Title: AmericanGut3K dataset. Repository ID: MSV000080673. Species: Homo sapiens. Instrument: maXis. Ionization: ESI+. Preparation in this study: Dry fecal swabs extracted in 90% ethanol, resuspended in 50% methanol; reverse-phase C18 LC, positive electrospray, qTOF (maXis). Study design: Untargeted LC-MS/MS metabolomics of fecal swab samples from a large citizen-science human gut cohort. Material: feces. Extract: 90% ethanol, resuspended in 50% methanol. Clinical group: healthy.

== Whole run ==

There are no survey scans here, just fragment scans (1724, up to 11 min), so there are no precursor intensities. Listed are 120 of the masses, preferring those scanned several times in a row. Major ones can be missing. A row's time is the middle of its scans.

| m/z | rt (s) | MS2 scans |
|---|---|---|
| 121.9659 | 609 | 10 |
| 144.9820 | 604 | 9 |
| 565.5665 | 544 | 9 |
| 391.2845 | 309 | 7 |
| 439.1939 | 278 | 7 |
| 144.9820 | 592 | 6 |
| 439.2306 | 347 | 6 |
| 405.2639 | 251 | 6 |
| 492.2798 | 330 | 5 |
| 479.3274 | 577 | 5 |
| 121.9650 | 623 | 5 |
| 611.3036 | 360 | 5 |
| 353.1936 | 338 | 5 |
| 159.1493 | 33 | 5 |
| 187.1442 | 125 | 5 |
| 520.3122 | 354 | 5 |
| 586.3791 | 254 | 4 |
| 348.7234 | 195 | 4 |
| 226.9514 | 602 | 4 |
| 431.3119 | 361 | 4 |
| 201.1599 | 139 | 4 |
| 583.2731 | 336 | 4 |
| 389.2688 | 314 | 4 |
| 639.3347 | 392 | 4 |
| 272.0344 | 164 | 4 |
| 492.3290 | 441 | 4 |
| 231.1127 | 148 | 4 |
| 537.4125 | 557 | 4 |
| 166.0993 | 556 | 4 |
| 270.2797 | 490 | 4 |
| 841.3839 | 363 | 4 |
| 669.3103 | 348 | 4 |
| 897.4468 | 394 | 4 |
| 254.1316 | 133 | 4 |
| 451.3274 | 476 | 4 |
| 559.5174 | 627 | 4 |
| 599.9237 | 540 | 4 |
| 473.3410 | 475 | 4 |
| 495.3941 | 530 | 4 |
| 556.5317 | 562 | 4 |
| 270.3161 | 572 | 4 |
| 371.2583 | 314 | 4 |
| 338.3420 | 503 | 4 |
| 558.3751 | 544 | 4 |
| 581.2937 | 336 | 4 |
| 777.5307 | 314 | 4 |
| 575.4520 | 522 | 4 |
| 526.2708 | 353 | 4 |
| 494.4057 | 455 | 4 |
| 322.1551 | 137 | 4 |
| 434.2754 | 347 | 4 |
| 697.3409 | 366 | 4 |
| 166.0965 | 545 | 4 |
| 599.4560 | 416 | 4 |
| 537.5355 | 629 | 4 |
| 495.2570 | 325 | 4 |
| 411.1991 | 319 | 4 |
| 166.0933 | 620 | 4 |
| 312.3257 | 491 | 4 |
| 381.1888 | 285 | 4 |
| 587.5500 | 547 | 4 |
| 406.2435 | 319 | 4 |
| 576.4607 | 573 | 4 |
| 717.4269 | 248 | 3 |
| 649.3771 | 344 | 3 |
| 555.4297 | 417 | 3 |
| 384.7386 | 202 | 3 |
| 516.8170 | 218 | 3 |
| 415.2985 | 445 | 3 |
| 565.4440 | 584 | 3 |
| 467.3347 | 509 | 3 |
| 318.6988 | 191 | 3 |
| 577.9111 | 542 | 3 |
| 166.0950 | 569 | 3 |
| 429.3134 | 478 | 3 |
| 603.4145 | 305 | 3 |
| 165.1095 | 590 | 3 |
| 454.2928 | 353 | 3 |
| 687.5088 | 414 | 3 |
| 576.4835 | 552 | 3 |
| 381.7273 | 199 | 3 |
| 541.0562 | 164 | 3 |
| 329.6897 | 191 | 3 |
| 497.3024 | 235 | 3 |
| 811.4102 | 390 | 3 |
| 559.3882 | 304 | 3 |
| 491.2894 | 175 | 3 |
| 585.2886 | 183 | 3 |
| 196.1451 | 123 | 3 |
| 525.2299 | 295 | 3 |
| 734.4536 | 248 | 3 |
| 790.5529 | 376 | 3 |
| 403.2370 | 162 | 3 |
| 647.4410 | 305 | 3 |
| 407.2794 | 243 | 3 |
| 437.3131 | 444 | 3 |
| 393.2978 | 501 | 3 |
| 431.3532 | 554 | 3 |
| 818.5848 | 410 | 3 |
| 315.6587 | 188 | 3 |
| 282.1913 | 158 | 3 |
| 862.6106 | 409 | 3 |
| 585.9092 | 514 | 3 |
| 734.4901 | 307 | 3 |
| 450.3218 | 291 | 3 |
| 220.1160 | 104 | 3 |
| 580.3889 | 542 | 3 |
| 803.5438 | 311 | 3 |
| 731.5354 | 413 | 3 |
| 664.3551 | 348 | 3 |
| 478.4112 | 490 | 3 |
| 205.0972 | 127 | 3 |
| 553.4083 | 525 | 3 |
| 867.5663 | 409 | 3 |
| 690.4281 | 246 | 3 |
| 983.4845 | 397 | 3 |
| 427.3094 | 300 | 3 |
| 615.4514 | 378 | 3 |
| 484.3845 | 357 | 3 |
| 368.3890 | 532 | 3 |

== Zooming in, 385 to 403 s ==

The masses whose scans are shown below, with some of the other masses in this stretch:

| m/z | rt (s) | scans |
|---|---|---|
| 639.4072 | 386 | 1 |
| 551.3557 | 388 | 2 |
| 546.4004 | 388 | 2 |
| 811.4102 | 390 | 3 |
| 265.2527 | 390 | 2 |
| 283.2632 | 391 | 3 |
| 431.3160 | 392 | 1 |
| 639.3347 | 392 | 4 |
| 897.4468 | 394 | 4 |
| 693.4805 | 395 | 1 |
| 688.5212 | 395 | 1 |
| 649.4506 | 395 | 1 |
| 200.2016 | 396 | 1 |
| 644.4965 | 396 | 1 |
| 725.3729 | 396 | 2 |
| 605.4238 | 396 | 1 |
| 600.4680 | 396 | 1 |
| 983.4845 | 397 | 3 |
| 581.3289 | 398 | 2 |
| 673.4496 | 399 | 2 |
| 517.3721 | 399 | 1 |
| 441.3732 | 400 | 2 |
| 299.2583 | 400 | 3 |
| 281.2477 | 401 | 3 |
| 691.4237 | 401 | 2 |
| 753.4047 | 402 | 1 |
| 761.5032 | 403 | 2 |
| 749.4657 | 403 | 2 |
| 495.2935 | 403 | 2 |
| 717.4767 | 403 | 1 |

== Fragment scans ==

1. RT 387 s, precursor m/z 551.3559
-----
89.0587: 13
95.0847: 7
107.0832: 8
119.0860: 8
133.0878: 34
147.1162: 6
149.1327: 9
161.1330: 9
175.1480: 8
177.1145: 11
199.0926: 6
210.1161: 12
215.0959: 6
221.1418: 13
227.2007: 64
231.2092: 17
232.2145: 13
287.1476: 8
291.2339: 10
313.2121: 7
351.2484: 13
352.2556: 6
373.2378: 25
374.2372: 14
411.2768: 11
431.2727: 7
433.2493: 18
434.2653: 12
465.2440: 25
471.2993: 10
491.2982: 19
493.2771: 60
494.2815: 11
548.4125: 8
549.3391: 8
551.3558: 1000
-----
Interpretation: Ion C29H52NaO8+, likely [M+Na]+ of C29H52O8; structure open. Another ion of the same compound would help confirm this. Estimated probability 0.90.
Assigned peaks:
95.0847 C7H11+
119.0860 C9H11+
147.1162 C11H15+
149.1327 C11H17+
161.1330 C12H17+
175.1480 C13H19+
227.2007 C14H27O2+
434.2653 C23H39NaO6+•
465.2440 C23H38NaO8+ (C6H14 lost)
491.2982 C26H44NaO7+ (C3H8O lost)
493.2771 C25H42NaO8+ (C4H10 lost)
551.3558 precursor

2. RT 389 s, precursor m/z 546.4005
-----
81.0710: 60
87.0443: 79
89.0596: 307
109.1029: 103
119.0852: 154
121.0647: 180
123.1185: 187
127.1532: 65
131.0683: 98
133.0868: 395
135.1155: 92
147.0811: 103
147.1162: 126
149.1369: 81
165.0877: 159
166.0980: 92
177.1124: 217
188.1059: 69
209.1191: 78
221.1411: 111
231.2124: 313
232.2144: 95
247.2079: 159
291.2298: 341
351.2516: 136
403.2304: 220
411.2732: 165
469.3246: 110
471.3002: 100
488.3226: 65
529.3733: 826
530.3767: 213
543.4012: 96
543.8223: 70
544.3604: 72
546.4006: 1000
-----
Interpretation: Elutes with scan 1, and the two masses fit one molecule, C29H52O8, as [M+Na]+ there and [M+NH4]+ here. So this ion is probably C29H56NO8+.

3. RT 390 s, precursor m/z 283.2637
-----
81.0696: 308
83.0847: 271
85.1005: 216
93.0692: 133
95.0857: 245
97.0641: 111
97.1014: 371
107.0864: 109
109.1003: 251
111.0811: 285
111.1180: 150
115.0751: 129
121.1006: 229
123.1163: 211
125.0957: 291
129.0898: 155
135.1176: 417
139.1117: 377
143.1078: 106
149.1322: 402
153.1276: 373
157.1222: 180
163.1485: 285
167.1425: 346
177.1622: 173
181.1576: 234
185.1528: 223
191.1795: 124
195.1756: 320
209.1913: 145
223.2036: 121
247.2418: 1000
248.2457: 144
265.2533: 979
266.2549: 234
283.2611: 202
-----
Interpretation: Ion formula C18H35O2+; adduct and structure open. Estimated probability 1.00.
Assigned peaks:
81.0696 C6H9+
83.0847 C6H11+
85.1005 C6H13+ (C12H22O2 lost)
93.0692 C7H9+
95.0857 C7H11+ (C11H24O2 lost)
97.0641 C6H9O+ (C12H26O lost)
97.1014 C7H13+ (C11H22O2 lost)
107.0864 C8H11+
109.1003 C8H13+ (C10H22O2 lost)
111.0811 C7H11O+ (C11H24O lost)
115.0751 C6H11O2+ (C12H24 lost)
121.1006 C9H13+
123.1163 C9H15+ (C9H20O2 lost)
125.0957 C8H13O+ (C10H22O lost)
135.1176 C10H15+
139.1117 C9H15O+ (C9H20O lost)
149.1322 C11H17+
153.1276 C10H17O+ (C8H18O lost)
157.1222 C9H17O2+ (C9H18 lost)
167.1425 C11H19O+ (C7H16O lost)
181.1576 C12H21O+ (C6H14O lost)
185.1528 C11H21O2+ (C7H14 lost)
247.2418 C18H31+ (2 H2O lost)
265.2533 C18H33O+ (H2O lost)
283.2611 precursor

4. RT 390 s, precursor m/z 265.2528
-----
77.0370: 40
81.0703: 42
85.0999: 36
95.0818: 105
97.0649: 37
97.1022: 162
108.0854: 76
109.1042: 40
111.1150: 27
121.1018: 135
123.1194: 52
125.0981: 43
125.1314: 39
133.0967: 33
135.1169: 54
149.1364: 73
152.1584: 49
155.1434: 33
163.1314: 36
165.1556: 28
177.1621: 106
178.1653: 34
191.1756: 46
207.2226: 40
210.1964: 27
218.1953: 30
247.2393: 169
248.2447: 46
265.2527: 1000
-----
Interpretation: Ion formula C18H33O+; adduct and structure open.

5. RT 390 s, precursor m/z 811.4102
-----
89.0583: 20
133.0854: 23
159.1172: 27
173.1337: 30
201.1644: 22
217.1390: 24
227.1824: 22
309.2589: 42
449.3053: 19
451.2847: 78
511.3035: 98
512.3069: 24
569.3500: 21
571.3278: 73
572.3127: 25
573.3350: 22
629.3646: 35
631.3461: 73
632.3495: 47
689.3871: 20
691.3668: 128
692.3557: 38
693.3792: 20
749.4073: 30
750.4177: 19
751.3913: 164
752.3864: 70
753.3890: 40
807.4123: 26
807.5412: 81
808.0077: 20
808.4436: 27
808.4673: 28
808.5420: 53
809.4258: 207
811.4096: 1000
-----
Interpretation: Tentative composition C39H64NaO16+. A better scan would help confirm this.

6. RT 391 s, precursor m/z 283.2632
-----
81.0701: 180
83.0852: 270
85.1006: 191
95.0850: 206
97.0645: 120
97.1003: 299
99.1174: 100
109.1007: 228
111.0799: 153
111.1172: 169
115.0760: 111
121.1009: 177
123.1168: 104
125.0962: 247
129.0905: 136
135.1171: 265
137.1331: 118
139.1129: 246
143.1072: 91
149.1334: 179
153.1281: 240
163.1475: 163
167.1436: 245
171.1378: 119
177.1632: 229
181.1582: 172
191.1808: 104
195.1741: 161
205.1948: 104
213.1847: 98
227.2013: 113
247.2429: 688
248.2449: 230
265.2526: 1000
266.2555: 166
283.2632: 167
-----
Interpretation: Ion formula C18H35O2+; adduct and structure open. Estimated probability 1.00.
Assigned peaks:
81.0701 C6H9+
83.0852 C6H11+
85.1006 C6H13+ (C12H22O2 lost)
95.0850 C7H11+ (C11H24O2 lost)
97.0645 C6H9O+ (C12H26O lost)
97.1003 C7H13+ (C11H22O2 lost)
99.1174 C7H15+ (C11H20O2 lost)
109.1007 C8H13+ (C10H22O2 lost)
111.0799 C7H11O+ (C11H24O lost)
111.1172 C8H15+ (C10H20O2 lost)
115.0760 C6H11O2+ (C12H24 lost)
121.1009 C9H13+
123.1168 C9H15+ (C9H20O2 lost)
125.0962 C8H13O+ (C10H22O lost)
129.0905 C7H13O2+ (C11H22 lost)
135.1171 C10H15+
137.1331 C10H17+ (C8H18O2 lost)
143.1072 C8H15O2+ (C10H20 lost)
149.1334 C11H17+
153.1281 C10H17O+ (C8H18O lost)
167.1436 C11H19O+ (C7H16O lost)
171.1378 C10H19O2+ (C8H16 lost)
181.1582 C12H21O+ (C6H14O lost)
195.1741 C13H23O+ (C5H12O lost)
205.1948 C15H25+
213.1847 C13H25O2+ (C5H10 lost)
227.2013 C14H27O2+ (C4H8 lost)
247.2429 C18H31+ (2 H2O lost)
265.2526 C18H33O+ (H2O lost)
283.2632 precursor

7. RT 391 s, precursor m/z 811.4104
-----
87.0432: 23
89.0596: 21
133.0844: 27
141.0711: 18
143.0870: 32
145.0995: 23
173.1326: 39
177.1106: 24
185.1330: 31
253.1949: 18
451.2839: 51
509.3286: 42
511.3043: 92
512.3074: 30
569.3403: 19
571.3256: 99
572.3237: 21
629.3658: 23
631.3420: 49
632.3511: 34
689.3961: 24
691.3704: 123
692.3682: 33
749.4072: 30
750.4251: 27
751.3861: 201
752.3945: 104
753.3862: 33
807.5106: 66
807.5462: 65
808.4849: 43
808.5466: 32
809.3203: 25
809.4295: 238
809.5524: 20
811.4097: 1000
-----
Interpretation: Tentative composition C39H64NaO16+. A better scan would help confirm this.

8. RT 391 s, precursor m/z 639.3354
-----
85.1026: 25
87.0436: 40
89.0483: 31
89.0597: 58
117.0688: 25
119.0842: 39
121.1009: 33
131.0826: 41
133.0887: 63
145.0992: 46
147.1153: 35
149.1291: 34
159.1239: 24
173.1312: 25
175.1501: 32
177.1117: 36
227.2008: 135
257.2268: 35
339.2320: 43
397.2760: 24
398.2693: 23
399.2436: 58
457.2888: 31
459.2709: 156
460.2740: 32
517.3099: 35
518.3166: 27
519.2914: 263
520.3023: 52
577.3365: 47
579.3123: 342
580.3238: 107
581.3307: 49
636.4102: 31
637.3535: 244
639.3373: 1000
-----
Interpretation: Tentative composition C31H52NaO12+. A better scan would help confirm this. Estimated probability 0.79.
Assigned peaks:
87.0436 C4H7O2+
89.0597 C4H9O2+
117.0688 C9H9+
121.1009 C9H13+
227.2008 C14H27O2+
257.2268 C19H29+
339.2320 C23H31O2+
459.2709 C25H40NaO6+ (C6H12O6 lost)
519.2914 C27H44NaO8+ (C4H8O4 lost)
577.3365 C30H50NaO9+ (CH2O3 lost)
579.3123 C29H48NaO10+ (C2H4O2 lost)
639.3373 precursor

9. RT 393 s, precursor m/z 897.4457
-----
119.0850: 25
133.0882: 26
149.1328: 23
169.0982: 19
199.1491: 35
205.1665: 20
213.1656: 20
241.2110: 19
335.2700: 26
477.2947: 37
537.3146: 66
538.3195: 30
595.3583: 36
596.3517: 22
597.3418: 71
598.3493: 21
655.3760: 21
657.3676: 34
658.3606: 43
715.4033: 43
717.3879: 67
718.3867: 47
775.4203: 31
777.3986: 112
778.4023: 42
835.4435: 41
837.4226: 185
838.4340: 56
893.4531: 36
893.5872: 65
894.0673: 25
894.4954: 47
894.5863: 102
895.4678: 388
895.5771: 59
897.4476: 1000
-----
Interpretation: Tentative composition C43H70NaO18+. A better scan would help confirm this.

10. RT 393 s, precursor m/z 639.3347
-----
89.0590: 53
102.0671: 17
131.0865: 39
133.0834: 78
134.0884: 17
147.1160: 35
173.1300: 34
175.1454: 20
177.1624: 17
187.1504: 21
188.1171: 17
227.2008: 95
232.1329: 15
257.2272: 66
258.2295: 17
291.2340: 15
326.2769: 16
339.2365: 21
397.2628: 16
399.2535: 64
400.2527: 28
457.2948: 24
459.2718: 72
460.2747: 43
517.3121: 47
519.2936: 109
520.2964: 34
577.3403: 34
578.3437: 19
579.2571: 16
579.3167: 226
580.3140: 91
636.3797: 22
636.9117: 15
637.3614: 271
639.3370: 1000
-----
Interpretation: Tentative composition C31H52NaO12+. A better scan would help confirm this. Estimated probability 0.79.
Assigned peaks:
89.0590 C4H9O2+
147.1160 C11H15+
227.2008 C14H27O2+
257.2272 C19H29+
339.2365 C16H35O7+
457.2948 C28H41O5+
459.2718 C25H40NaO6+ (C6H12O6 lost)
517.3121 C28H46NaO7+ (C3H6O5 lost)
579.3167 C31H47O10+
639.3370 precursor

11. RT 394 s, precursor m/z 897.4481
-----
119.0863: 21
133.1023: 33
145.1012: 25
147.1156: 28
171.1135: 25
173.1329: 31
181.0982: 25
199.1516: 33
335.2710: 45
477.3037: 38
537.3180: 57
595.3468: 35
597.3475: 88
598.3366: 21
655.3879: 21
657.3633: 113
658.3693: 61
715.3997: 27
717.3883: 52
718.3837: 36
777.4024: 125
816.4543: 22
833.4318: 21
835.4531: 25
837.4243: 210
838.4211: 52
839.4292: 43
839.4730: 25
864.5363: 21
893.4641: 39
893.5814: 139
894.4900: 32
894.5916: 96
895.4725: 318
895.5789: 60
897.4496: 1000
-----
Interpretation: Tentative composition C43H70NaO18+. Another ion of the same compound would help confirm this.

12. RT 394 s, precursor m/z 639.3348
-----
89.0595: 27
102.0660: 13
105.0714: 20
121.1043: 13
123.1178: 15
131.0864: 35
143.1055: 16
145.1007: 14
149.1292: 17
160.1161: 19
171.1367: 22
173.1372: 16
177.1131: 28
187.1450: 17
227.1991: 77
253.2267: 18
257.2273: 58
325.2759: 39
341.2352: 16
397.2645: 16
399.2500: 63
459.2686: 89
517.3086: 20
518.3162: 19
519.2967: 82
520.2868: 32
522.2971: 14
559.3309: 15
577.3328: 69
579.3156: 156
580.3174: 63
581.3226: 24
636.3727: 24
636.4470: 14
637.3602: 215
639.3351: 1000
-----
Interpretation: Tentative composition C31H52NaO12+. A better scan would help confirm this.

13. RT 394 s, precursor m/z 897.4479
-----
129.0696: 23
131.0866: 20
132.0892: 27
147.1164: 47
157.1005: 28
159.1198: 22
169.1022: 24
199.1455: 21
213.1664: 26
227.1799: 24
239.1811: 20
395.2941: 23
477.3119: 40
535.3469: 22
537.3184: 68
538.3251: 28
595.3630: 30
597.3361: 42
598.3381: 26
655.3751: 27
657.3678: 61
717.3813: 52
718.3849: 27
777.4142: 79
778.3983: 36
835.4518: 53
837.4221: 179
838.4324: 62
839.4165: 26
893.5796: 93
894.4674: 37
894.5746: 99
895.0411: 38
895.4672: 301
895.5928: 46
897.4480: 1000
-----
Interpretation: Tentative composition C43H70NaO18+. A better scan would help confirm this.

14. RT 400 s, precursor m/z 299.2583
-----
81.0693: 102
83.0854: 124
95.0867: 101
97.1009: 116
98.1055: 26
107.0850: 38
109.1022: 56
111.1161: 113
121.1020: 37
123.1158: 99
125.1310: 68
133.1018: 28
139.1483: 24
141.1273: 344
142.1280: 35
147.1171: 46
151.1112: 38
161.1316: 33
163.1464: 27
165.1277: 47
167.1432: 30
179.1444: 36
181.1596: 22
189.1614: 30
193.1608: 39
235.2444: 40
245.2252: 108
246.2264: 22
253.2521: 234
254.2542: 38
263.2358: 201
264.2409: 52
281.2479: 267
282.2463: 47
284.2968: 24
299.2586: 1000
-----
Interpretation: Ion formula C18H35O3+; adduct and structure open. Estimated probability 1.00. Class: Fatty Acyls.
Assigned peaks:
81.0693 C6H9+
83.0854 C6H11+
97.1009 C7H13+
107.0850 C8H11+
111.1161 C8H15+ (C10H20O3 lost)
121.1020 C9H13+
123.1158 C9H15+ (C9H20O3 lost)
139.1483 C10H19+ (C8H16O3 lost)
141.1273 C9H17O+ (C9H18O2 lost)
147.1171 C11H15+
151.1112 C10H15O+
161.1316 C12H17+
167.1432 C11H19O+ (C7H16O2 lost)
181.1596 C12H21O+ (C6H14O2 lost)
245.2252 C18H29+ (3 H2O lost)
253.2521 C17H33O+ (CH2O2 lost)
263.2358 C18H31O+ (2 H2O lost)
281.2479 C18H33O2+ (H2O lost)
299.2586 precursor

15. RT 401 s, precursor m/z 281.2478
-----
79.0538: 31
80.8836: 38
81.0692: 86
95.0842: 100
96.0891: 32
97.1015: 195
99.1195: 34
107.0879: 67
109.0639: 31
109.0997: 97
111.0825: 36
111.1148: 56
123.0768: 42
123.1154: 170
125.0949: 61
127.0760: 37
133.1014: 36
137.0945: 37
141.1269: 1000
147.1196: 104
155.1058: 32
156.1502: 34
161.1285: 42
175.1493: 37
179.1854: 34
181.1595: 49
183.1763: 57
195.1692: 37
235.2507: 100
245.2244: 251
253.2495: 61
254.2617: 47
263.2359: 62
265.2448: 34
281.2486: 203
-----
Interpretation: Ion formula C18H33O2+; adduct and structure open. Estimated probability 1.00.
Assigned peaks:
81.0692 C6H9+
97.1015 C7H13+ (C11H20O2 lost)
141.1269 C9H17O+ (C9H16O lost)
181.1595 C12H21O+ (C6H12O lost)
263.2359 C18H31O+ (H2O lost)
281.2486 precursor

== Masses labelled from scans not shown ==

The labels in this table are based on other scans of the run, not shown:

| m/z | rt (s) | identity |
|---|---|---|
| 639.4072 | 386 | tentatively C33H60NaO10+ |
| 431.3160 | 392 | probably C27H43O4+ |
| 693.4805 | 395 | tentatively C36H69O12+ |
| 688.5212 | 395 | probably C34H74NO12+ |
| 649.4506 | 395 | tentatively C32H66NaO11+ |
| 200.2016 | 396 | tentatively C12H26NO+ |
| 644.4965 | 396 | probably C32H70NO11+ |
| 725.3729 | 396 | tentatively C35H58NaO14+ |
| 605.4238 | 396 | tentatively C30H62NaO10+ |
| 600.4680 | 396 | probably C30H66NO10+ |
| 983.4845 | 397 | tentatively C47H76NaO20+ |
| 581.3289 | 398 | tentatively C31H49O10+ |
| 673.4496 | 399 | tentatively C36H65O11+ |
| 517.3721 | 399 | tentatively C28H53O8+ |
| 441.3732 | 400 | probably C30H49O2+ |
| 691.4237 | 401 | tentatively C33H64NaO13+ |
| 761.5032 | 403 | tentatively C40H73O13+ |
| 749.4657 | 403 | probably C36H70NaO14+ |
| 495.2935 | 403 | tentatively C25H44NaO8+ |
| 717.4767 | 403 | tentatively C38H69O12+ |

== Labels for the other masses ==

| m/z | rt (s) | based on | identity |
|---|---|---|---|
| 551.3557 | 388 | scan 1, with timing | probably [M+Na]+ of the molecule that gives 546.4004 (C29H52O8) |
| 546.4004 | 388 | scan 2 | probably C29H52O8 [M+NH4]+ |
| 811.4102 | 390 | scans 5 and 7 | tentatively C39H64NaO16+ |
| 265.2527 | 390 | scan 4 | probably C18H33O+ |
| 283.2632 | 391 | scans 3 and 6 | C18H35O2+ |
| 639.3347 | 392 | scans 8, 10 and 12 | tentatively C31H52NaO12+ |
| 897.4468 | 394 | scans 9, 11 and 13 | tentatively C43H70NaO18+ |
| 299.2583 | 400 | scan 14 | C18H35O3+ |
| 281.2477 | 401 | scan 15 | C18H33O2+ |
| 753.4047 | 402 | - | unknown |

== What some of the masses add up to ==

- At 388 s, 2 masses probably come from one molecule, C29H52O8: 546.4004 [M+NH4]+ and 551.3557 [M+Na]+.